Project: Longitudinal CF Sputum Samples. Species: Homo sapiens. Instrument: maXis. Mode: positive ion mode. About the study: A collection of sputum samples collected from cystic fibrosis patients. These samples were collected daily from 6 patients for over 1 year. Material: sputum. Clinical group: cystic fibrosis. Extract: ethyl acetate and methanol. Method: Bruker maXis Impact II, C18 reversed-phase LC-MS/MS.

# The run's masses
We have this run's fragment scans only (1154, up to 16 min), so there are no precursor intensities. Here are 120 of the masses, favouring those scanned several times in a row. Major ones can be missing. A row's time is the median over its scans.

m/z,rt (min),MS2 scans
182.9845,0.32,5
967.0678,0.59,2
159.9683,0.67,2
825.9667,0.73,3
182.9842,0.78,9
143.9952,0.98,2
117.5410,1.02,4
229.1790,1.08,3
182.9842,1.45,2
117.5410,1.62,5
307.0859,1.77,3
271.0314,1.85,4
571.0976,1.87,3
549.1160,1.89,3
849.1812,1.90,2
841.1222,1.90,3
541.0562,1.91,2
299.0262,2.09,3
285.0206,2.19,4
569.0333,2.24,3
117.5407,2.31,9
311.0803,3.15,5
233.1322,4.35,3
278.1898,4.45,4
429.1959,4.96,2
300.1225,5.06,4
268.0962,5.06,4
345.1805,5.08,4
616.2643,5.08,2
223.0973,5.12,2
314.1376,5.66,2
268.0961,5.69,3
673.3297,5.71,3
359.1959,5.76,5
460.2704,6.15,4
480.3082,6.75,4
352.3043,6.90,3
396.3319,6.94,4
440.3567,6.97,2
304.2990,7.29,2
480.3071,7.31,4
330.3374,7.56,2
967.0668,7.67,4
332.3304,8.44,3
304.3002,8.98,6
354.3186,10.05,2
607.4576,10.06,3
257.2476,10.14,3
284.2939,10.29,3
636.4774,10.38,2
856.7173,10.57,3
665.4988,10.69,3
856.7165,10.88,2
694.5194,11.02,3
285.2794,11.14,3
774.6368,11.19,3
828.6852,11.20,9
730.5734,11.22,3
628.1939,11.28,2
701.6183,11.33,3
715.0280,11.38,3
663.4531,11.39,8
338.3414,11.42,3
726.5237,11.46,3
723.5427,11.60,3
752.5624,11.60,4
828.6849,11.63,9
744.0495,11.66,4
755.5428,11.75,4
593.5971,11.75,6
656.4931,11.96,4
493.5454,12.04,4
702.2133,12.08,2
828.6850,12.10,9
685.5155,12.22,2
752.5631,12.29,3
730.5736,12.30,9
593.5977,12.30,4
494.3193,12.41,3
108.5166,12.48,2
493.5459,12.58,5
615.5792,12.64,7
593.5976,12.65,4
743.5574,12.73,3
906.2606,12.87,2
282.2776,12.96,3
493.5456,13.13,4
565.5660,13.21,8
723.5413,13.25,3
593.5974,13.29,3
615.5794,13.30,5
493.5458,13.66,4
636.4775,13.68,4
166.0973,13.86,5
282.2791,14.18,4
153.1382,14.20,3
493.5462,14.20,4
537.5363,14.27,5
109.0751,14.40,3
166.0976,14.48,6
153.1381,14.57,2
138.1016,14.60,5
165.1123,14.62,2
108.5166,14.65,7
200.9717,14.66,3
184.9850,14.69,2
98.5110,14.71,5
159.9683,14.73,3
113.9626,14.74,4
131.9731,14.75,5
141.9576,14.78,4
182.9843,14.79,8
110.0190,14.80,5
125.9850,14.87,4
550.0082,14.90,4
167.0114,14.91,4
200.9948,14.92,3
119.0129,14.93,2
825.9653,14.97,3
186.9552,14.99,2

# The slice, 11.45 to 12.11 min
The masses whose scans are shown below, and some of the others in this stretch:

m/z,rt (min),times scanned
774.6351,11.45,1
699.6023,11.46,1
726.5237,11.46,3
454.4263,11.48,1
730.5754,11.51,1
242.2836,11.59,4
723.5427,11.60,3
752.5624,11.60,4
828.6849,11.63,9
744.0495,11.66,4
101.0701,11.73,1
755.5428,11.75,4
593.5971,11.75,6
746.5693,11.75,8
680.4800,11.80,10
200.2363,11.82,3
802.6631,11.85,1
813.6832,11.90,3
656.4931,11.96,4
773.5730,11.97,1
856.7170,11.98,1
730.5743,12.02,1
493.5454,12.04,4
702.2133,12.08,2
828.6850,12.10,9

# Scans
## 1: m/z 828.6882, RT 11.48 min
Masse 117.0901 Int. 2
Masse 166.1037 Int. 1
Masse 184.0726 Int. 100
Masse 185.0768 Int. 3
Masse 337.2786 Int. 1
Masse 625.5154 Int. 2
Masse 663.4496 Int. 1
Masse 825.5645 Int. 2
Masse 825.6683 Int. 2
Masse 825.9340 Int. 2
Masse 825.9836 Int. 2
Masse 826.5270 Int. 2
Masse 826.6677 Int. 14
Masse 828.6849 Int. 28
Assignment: Ion formula probably C48H95NO7P+.
Peaks:
  184.0726 C5H15NO4P+
  828.6849 C48H95NO7P+ precursor

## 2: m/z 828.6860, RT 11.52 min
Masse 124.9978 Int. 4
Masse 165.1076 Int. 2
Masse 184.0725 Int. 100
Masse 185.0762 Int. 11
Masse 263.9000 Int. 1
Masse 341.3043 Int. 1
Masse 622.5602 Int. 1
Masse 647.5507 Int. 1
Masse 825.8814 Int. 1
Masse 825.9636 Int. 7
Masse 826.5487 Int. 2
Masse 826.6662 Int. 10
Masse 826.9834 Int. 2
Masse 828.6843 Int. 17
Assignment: [M+H]+ of PC O-40:2, C48H94NO7P (rule-based lipid annotation).
Peaks:
  184.0725 C5H15NO4P+
  828.6843 C48H95NO7P+ precursor

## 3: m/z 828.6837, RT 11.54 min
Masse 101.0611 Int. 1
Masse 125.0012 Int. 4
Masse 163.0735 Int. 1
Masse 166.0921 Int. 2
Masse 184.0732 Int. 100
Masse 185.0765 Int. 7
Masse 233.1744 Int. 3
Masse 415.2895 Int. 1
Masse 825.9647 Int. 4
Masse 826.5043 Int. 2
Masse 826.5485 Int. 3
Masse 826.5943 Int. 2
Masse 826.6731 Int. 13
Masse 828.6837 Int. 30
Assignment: [M+H]+ of PC O-40:2, C48H94NO7P (rule-based lipid annotation).
Peaks:
  184.0732 C5H15NO4P+
  828.6837 C48H95NO7P+ precursor

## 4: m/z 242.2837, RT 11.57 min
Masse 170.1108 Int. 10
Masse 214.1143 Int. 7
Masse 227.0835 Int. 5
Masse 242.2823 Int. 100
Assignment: Ion formula probably C16H36N+.

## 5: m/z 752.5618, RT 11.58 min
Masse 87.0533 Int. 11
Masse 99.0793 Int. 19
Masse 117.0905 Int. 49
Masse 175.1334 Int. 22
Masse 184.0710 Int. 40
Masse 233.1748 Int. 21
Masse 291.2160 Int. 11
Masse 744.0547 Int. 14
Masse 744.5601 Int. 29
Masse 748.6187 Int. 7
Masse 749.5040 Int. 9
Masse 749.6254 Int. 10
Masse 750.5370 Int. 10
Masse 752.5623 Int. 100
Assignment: Ion formula probably C43H79NO7P+. A better scan would help confirm this.
Peaks:
  99.0793 C6H11O+
  117.0905 C6H13O2+
  175.1334 C9H19O3+
  233.1748 C12H25O4+
  752.5623 C43H79NO7P+ precursor

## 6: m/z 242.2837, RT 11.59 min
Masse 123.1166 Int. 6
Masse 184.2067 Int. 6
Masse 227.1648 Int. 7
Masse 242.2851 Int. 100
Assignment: Composition C16H36N+; not identified further.

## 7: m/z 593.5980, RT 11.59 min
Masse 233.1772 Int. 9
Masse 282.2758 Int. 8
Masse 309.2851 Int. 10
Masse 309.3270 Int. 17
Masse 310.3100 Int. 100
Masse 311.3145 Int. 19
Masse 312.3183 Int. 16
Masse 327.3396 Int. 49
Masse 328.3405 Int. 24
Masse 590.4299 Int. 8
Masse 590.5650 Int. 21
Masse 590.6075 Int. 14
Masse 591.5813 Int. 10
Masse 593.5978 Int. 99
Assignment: Ion formula probably C38H77N2O2+.

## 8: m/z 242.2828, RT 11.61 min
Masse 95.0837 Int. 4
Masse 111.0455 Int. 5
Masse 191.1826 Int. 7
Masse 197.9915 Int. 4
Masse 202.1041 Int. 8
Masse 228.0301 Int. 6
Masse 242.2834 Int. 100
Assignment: Composition C16H36N+; not identified further. A better scan would help confirm this.

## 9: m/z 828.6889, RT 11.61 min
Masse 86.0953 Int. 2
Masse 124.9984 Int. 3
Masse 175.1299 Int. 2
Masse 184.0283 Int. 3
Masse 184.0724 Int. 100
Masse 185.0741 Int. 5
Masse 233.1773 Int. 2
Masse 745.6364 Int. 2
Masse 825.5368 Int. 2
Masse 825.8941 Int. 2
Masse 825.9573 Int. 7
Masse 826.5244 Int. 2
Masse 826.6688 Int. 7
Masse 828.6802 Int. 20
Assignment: Ion formula probably C48H95NO7P+.
Peaks:
  184.0724 C5H15NO4P+
  828.6802 C48H95NO7P+ precursor

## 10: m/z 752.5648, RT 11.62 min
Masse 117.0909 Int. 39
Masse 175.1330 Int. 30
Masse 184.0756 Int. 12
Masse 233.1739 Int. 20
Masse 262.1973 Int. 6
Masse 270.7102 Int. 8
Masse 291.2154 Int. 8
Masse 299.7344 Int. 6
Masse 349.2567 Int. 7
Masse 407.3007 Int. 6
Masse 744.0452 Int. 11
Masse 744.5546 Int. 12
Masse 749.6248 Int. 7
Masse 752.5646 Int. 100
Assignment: Ion formula probably C43H79NO7P+. A better scan would help confirm this.
Peaks:
  117.0909 C6H13O2+
  175.1330 C9H19O3+
  184.0756 C12H10NO+
  233.1739 C12H25O4+
  752.5646 C43H79NO7P+ precursor

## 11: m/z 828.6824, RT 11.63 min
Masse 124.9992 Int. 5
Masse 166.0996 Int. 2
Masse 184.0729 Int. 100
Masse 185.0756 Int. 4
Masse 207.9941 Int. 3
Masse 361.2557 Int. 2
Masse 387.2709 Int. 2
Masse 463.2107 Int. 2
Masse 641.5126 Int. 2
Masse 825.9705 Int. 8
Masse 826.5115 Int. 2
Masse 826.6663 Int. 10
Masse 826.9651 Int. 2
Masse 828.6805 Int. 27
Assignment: Level 3: PC O-40:2 | C48H94NO7P | [M+H]+.
Peaks:
  124.9992 C2H6O4P+
  184.0729 C5H15NO4P+
  828.6805 C48H95NO7P+ precursor

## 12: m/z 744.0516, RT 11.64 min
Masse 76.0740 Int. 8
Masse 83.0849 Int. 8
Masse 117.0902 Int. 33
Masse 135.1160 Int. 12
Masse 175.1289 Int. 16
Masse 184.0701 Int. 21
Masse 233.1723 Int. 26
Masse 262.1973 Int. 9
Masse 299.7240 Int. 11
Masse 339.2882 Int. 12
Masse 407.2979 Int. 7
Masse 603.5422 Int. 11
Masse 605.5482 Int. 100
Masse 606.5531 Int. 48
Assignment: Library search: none. No formula scored well. Low-mass fragments fit 83.0849 C6H11+, 76.0740 C3H10NO+.

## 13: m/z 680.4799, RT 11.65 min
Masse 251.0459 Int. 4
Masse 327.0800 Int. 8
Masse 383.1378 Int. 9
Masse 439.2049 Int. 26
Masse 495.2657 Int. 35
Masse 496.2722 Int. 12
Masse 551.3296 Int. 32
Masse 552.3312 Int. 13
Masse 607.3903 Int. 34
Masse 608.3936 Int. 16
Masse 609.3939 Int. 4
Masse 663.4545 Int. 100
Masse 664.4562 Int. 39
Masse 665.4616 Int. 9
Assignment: Likely Tris(2,4-di-tert-butylphenyl)phosphate, CC(C)(C)c1ccc(OP(=O)(Oc2ccc(C(C)(C)C)cc2C(C)(C)C)Oc2ccc(C(C)(C)C)cc2C(C)(C)C)c(C(C)(C)C)c1 or a close isomer (C42H63O4P, [M+NH4]+). Class: Organic phosphoric acids and derivatives.
Chance of each structure for C42H63O4P [M+NH4]+:
  Tris(2,4-di-tert-butylphenyl)phosphate, CC(C)(C)c1ccc(OP(=O)(Oc2ccc(C(C)(C)C)cc2C(C)(C)C)Oc2ccc(C(C)(C)C)cc2C(C)(C)C)c(C(C)(C)C)c1 0.41
  not listed 0.59
Peaks:
  251.0459 C12H12O4P+
  383.1378 C22H24O4P+
  439.2049 C26H32O4P+
  495.2657 C30H40O4P+
  551.3296 C34H48O4P+
  607.3903 C38H56O4P+
  663.4545 C42H64O4P+

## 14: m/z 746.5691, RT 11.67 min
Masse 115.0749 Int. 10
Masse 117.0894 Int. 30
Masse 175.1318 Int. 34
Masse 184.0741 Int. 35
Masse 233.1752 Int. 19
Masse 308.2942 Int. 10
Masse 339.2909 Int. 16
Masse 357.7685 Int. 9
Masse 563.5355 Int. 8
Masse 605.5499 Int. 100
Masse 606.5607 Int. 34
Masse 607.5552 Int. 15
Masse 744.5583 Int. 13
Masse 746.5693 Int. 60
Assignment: Composition C41H81NO8P+; not identified further. Class: Glycerophospholipids.
Peaks:
  115.0749 C6H11O2+
  117.0894 C6H13O2+
  175.1318 C9H19O3+
  233.1752 C12H25O4+
  308.2942 C20H38NO+
  563.5355 C37H71O3+
  605.5499 C39H73O4+
  606.5607 C35H77NO4P+
  746.5693 C41H81NO8P+ precursor

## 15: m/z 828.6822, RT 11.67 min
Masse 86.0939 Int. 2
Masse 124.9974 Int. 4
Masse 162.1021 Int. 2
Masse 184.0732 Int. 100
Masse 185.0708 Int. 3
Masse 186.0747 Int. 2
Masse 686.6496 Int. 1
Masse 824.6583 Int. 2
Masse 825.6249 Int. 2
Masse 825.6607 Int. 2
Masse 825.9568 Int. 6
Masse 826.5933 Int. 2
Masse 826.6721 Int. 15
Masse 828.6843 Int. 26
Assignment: [M+H]+ of PC O-40:2, C48H94NO7P (rule-based lipid annotation).
Peaks:
  184.0732 C5H15NO4P+
  828.6843 C48H95NO7P+ precursor

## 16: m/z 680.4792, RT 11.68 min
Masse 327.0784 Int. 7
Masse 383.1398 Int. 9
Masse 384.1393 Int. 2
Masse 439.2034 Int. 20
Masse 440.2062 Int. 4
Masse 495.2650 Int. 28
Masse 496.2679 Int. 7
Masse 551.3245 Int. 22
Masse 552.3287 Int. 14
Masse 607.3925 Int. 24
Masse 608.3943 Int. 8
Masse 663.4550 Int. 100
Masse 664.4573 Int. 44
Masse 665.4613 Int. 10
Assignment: Likely Tris(2,4-di-tert-butylphenyl)phosphate, CC(C)(C)c1ccc(OP(=O)(Oc2ccc(C(C)(C)C)cc2C(C)(C)C)Oc2ccc(C(C)(C)C)cc2C(C)(C)C)c(C(C)(C)C)c1 or a close isomer (C42H63O4P, [M+NH4]+). Class: Organic phosphoric acids and derivatives.
Chance of each structure for C42H63O4P [M+NH4]+:
  Tris(2,4-di-tert-butylphenyl)phosphate, CC(C)(C)c1ccc(OP(=O)(Oc2ccc(C(C)(C)C)cc2C(C)(C)C)Oc2ccc(C(C)(C)C)cc2C(C)(C)C)c(C(C)(C)C)c1 0.41
  not listed 0.59
Peaks:
  383.1398 C22H24O4P+
  439.2034 C26H32O4P+
  495.2650 C30H40O4P+
  551.3245 C34H48O4P+
  607.3925 C38H56O4P+
  663.4550 C42H64O4P+

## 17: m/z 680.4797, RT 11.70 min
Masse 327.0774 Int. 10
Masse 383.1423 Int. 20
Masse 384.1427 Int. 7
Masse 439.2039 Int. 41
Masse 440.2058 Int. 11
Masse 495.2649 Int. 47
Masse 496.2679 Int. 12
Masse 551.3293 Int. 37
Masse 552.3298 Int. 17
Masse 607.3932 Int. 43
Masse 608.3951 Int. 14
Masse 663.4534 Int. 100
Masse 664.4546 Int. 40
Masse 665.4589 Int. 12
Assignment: [M+NH4]+ of C42H63O4P: Tris(2,4-di-tert-butylphenyl)phosphate, CC(C)(C)c1ccc(OP(=O)(Oc2ccc(C(C)(C)C)cc2C(C)(C)C)Oc2ccc(C(C)(C)C)cc2C(C)(C)C)c(C(C)(C)C)c1, or an isomer much like it. Class: Organic phosphoric acids and derivatives.
Chance of each structure for C42H63O4P [M+NH4]+:
  Tris(2,4-di-tert-butylphenyl)phosphate, CC(C)(C)c1ccc(OP(=O)(Oc2ccc(C(C)(C)C)cc2C(C)(C)C)Oc2ccc(C(C)(C)C)cc2C(C)(C)C)c(C(C)(C)C)c1 0.42
  not listed 0.58
Peaks:
  383.1423 C22H24O4P+
  439.2039 C26H32O4P+
  495.2649 C30H40O4P+
  551.3293 C34H48O4P+
  607.3932 C38H56O4P+
  663.4534 C42H64O4P+

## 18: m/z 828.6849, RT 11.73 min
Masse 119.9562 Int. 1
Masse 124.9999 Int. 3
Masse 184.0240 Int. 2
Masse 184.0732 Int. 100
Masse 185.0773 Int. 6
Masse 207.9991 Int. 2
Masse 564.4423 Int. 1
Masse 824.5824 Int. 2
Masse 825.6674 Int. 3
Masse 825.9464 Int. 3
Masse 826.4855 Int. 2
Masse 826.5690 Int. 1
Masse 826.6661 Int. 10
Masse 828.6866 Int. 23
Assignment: Level 3: PC O-40:2 | C48H94NO7P | [M+H]+.
Peaks:
  184.0732 C5H15NO4P+
  828.6866 C48H95NO7P+ precursor

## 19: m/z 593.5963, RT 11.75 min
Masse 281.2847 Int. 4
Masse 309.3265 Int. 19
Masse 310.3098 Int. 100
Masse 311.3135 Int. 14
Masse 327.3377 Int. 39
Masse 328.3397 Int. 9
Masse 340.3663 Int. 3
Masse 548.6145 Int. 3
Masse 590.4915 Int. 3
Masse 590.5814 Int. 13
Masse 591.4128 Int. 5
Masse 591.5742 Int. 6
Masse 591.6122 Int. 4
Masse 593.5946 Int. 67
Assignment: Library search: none. Ranked ion formulas (unconfirmed): C38H77N2O2+ 0.41.

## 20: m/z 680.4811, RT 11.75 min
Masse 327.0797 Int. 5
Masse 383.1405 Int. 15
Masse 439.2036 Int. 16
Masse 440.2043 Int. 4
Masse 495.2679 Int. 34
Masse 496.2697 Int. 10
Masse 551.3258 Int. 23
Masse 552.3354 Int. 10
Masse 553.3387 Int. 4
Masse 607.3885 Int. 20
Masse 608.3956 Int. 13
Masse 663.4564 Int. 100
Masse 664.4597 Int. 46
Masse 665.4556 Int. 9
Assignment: Likely Tris(2,4-di-tert-butylphenyl)phosphate, CC(C)(C)c1ccc(OP(=O)(Oc2ccc(C(C)(C)C)cc2C(C)(C)C)Oc2ccc(C(C)(C)C)cc2C(C)(C)C)c(C(C)(C)C)c1 or a close isomer (C42H63O4P, [M+NH4]+). Class: Organic phosphoric acids and derivatives.
Chance of each structure for C42H63O4P [M+NH4]+:
  Tris(2,4-di-tert-butylphenyl)phosphate, CC(C)(C)c1ccc(OP(=O)(Oc2ccc(C(C)(C)C)cc2C(C)(C)C)Oc2ccc(C(C)(C)C)cc2C(C)(C)C)c(C(C)(C)C)c1 0.41
  not listed 0.59
Peaks:
  383.1405 C22H24O4P+
  439.2036 C26H32O4P+
  495.2679 C30H40O4P+
  551.3258 C34H48O4P+
  607.3885 C38H56O4P+
  663.4564 C42H64O4P+

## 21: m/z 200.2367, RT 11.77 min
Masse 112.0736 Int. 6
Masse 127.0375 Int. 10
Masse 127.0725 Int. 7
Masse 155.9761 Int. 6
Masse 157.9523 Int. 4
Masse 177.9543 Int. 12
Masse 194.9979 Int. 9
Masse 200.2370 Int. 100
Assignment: Ion formula probably C13H30N+.

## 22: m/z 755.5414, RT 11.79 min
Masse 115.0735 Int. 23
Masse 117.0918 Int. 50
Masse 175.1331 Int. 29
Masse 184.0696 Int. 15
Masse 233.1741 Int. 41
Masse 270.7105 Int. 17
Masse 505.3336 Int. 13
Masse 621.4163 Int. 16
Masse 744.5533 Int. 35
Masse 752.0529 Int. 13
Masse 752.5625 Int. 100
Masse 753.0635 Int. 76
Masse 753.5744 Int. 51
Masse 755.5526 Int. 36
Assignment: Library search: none. No formula scored well. Low-mass fragments fit 117.0918 C6H13O2+.

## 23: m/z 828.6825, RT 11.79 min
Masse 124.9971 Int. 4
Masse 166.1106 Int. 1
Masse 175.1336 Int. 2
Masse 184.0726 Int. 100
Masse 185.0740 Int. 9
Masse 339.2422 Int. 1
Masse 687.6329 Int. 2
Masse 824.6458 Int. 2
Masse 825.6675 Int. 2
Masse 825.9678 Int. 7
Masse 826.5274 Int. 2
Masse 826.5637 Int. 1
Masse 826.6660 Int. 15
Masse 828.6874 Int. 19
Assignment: ether phosphatidylcholine; PC O-40:2; C48H94NO7P; [M+H]+.
Peaks:
  184.0726 C5H15NO4P+
  828.6874 C48H95NO7P+ precursor

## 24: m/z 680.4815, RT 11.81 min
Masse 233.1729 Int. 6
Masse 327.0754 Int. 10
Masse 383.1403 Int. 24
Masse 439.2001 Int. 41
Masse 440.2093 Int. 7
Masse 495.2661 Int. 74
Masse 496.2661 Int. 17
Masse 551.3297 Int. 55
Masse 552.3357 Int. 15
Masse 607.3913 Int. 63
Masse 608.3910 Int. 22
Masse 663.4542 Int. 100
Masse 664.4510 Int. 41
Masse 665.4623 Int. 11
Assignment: Composition C42H67NO4P+; not identified further. Class: Organic phosphoric acids and derivatives.
Peaks:
  327.0754 C18H16O4P+
  383.1403 C22H24O4P+
  439.2001 C26H32O4P+
  495.2661 C30H40O4P+
  551.3297 C34H48O4P+
  607.3913 C38H56O4P+
  663.4542 C42H64O4P+
  664.4510 C41H63NO4P+

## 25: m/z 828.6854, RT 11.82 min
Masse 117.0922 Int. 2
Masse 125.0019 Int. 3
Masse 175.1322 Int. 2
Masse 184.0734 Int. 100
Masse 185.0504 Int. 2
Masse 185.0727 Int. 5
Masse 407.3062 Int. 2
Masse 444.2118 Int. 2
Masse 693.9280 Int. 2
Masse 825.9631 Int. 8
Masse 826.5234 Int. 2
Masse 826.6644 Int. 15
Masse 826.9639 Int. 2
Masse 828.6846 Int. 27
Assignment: Level 3: PC O-40:2 | C48H94NO7P | [M+H]+.
Peaks:
  184.0734 C5H15NO4P+
  828.6846 C48H95NO7P+ precursor

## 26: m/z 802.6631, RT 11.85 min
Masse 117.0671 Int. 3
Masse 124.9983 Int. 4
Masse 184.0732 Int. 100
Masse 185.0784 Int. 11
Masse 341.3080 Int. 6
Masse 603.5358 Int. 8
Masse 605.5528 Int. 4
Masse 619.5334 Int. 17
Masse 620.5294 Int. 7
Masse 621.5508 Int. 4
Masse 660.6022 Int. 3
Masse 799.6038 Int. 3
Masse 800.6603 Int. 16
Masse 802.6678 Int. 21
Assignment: Lipid: PC O-38:1 (C46H92NO7P, [M+H]+).
Peaks:
  184.0732 C5H15NO4P+
  605.5528 C39H73O4+
  621.5508 C36H78O5P+
  802.6678 C46H93NO7P+ precursor

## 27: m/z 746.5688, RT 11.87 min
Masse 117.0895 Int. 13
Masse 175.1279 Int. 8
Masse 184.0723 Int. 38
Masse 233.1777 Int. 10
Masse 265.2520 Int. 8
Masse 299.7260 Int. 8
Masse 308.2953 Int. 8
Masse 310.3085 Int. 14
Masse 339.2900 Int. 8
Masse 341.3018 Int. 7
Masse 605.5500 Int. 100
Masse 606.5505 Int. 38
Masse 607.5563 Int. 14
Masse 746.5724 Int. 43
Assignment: Composition C41H81NO8P+; not identified further. Class: Glycerophospholipids.
Peaks:
  117.0895 C6H13O2+
  184.0723 C5H15NO4P+
  265.2520 C18H33O+
  308.2953 C20H38NO+
  310.3085 C20H40NO+
  339.2900 C21H39O3+
  341.3018 C21H41O3+
  605.5500 C39H73O4+
  746.5724 C41H81NO8P+ precursor

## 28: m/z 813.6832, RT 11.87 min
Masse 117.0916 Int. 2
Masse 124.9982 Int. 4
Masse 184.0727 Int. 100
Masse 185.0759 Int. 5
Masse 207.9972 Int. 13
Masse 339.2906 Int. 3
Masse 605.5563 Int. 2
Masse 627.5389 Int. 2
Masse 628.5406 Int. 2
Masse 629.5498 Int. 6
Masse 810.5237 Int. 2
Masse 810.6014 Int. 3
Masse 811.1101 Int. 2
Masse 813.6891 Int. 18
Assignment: Level 3: SM 42:2;O2 | C47H93N2O6P | [M+H]+.
Peaks:
  184.0727 C5H15NO4P+
  813.6891 C47H94N2O6P+ precursor

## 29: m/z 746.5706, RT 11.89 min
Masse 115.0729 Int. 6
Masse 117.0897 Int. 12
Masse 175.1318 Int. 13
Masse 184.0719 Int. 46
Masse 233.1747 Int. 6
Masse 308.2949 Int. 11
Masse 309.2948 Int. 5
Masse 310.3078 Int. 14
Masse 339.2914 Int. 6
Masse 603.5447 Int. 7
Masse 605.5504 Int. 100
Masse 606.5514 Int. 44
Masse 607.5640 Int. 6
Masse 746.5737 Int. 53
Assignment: Composition C41H81NO8P+; not identified further. Class: Glycerophospholipids.
Peaks:
  117.0897 C6H13O2+
  175.1318 C9H19O3+
  184.0719 C5H15NO4P+
  233.1747 C12H25O4+
  308.2949 C20H38NO+
  310.3078 C20H40NO+
  603.5447 C36H76O4P+
  605.5504 C39H73O4+
  607.5640 C39H75O4+

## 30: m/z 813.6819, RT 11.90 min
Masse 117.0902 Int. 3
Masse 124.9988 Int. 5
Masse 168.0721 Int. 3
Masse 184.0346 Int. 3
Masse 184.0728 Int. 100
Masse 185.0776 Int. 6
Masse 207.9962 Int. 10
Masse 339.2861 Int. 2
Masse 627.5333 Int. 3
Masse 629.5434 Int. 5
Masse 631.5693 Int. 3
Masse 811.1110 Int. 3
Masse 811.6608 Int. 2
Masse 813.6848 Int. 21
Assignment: [M+H]+ of SM 42:2;O2, C47H93N2O6P (rule-based lipid annotation).
Peaks:
  184.0728 C5H15NO4P+
  813.6848 C47H94N2O6P+ precursor

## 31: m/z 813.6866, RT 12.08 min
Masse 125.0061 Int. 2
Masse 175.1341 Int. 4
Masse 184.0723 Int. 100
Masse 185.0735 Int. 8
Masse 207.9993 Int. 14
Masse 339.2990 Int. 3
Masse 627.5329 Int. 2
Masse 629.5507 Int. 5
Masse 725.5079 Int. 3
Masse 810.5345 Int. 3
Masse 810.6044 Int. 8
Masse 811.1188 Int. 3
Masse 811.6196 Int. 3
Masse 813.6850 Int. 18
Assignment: sphingomyelin; SM 42:2;O2; C47H93N2O6P; [M+H]+.
Peaks:
  184.0723 C5H15NO4P+
  207.9993 C5H7NO6P+
  813.6850 C47H94N2O6P+ precursor

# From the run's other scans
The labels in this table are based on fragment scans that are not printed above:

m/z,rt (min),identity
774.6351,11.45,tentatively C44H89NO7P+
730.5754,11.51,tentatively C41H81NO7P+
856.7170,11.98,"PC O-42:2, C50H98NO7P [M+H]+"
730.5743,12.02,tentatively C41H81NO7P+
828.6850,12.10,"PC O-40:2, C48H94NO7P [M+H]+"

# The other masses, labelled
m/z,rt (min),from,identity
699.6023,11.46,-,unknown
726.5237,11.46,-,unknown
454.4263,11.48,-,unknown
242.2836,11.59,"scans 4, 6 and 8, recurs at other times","tentatively C16H36N+ (perhaps background, or a peak's tail)"
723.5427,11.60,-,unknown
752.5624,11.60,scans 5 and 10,tentatively C43H79NO7P+
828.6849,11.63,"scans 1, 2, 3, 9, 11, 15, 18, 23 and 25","PC O-40:2, C48H94NO7P [M+H]+"
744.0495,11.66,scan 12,unknown
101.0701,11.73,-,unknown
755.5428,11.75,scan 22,unknown
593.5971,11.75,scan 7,tentatively C38H77N2O2+
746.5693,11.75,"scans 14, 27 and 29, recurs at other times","C41H81NO8P+ (perhaps background, or a peak's tail)"
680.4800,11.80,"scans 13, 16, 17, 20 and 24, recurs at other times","likely Tris(2,4-di-tert-butylphenyl)phosphate or an isomer, C42H63O4P [M+NH4]+, usually a lab contaminant (perhaps background, or a peak's tail)"
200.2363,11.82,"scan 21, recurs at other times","tentatively C13H30N+ (perhaps background, or a peak's tail)"
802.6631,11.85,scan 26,"PC O-38:1, C46H92NO7P [M+H]+"
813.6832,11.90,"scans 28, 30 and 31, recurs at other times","SM 42:2;O2, C47H93N2O6P [M+H]+ (perhaps background, or a peak's tail)"
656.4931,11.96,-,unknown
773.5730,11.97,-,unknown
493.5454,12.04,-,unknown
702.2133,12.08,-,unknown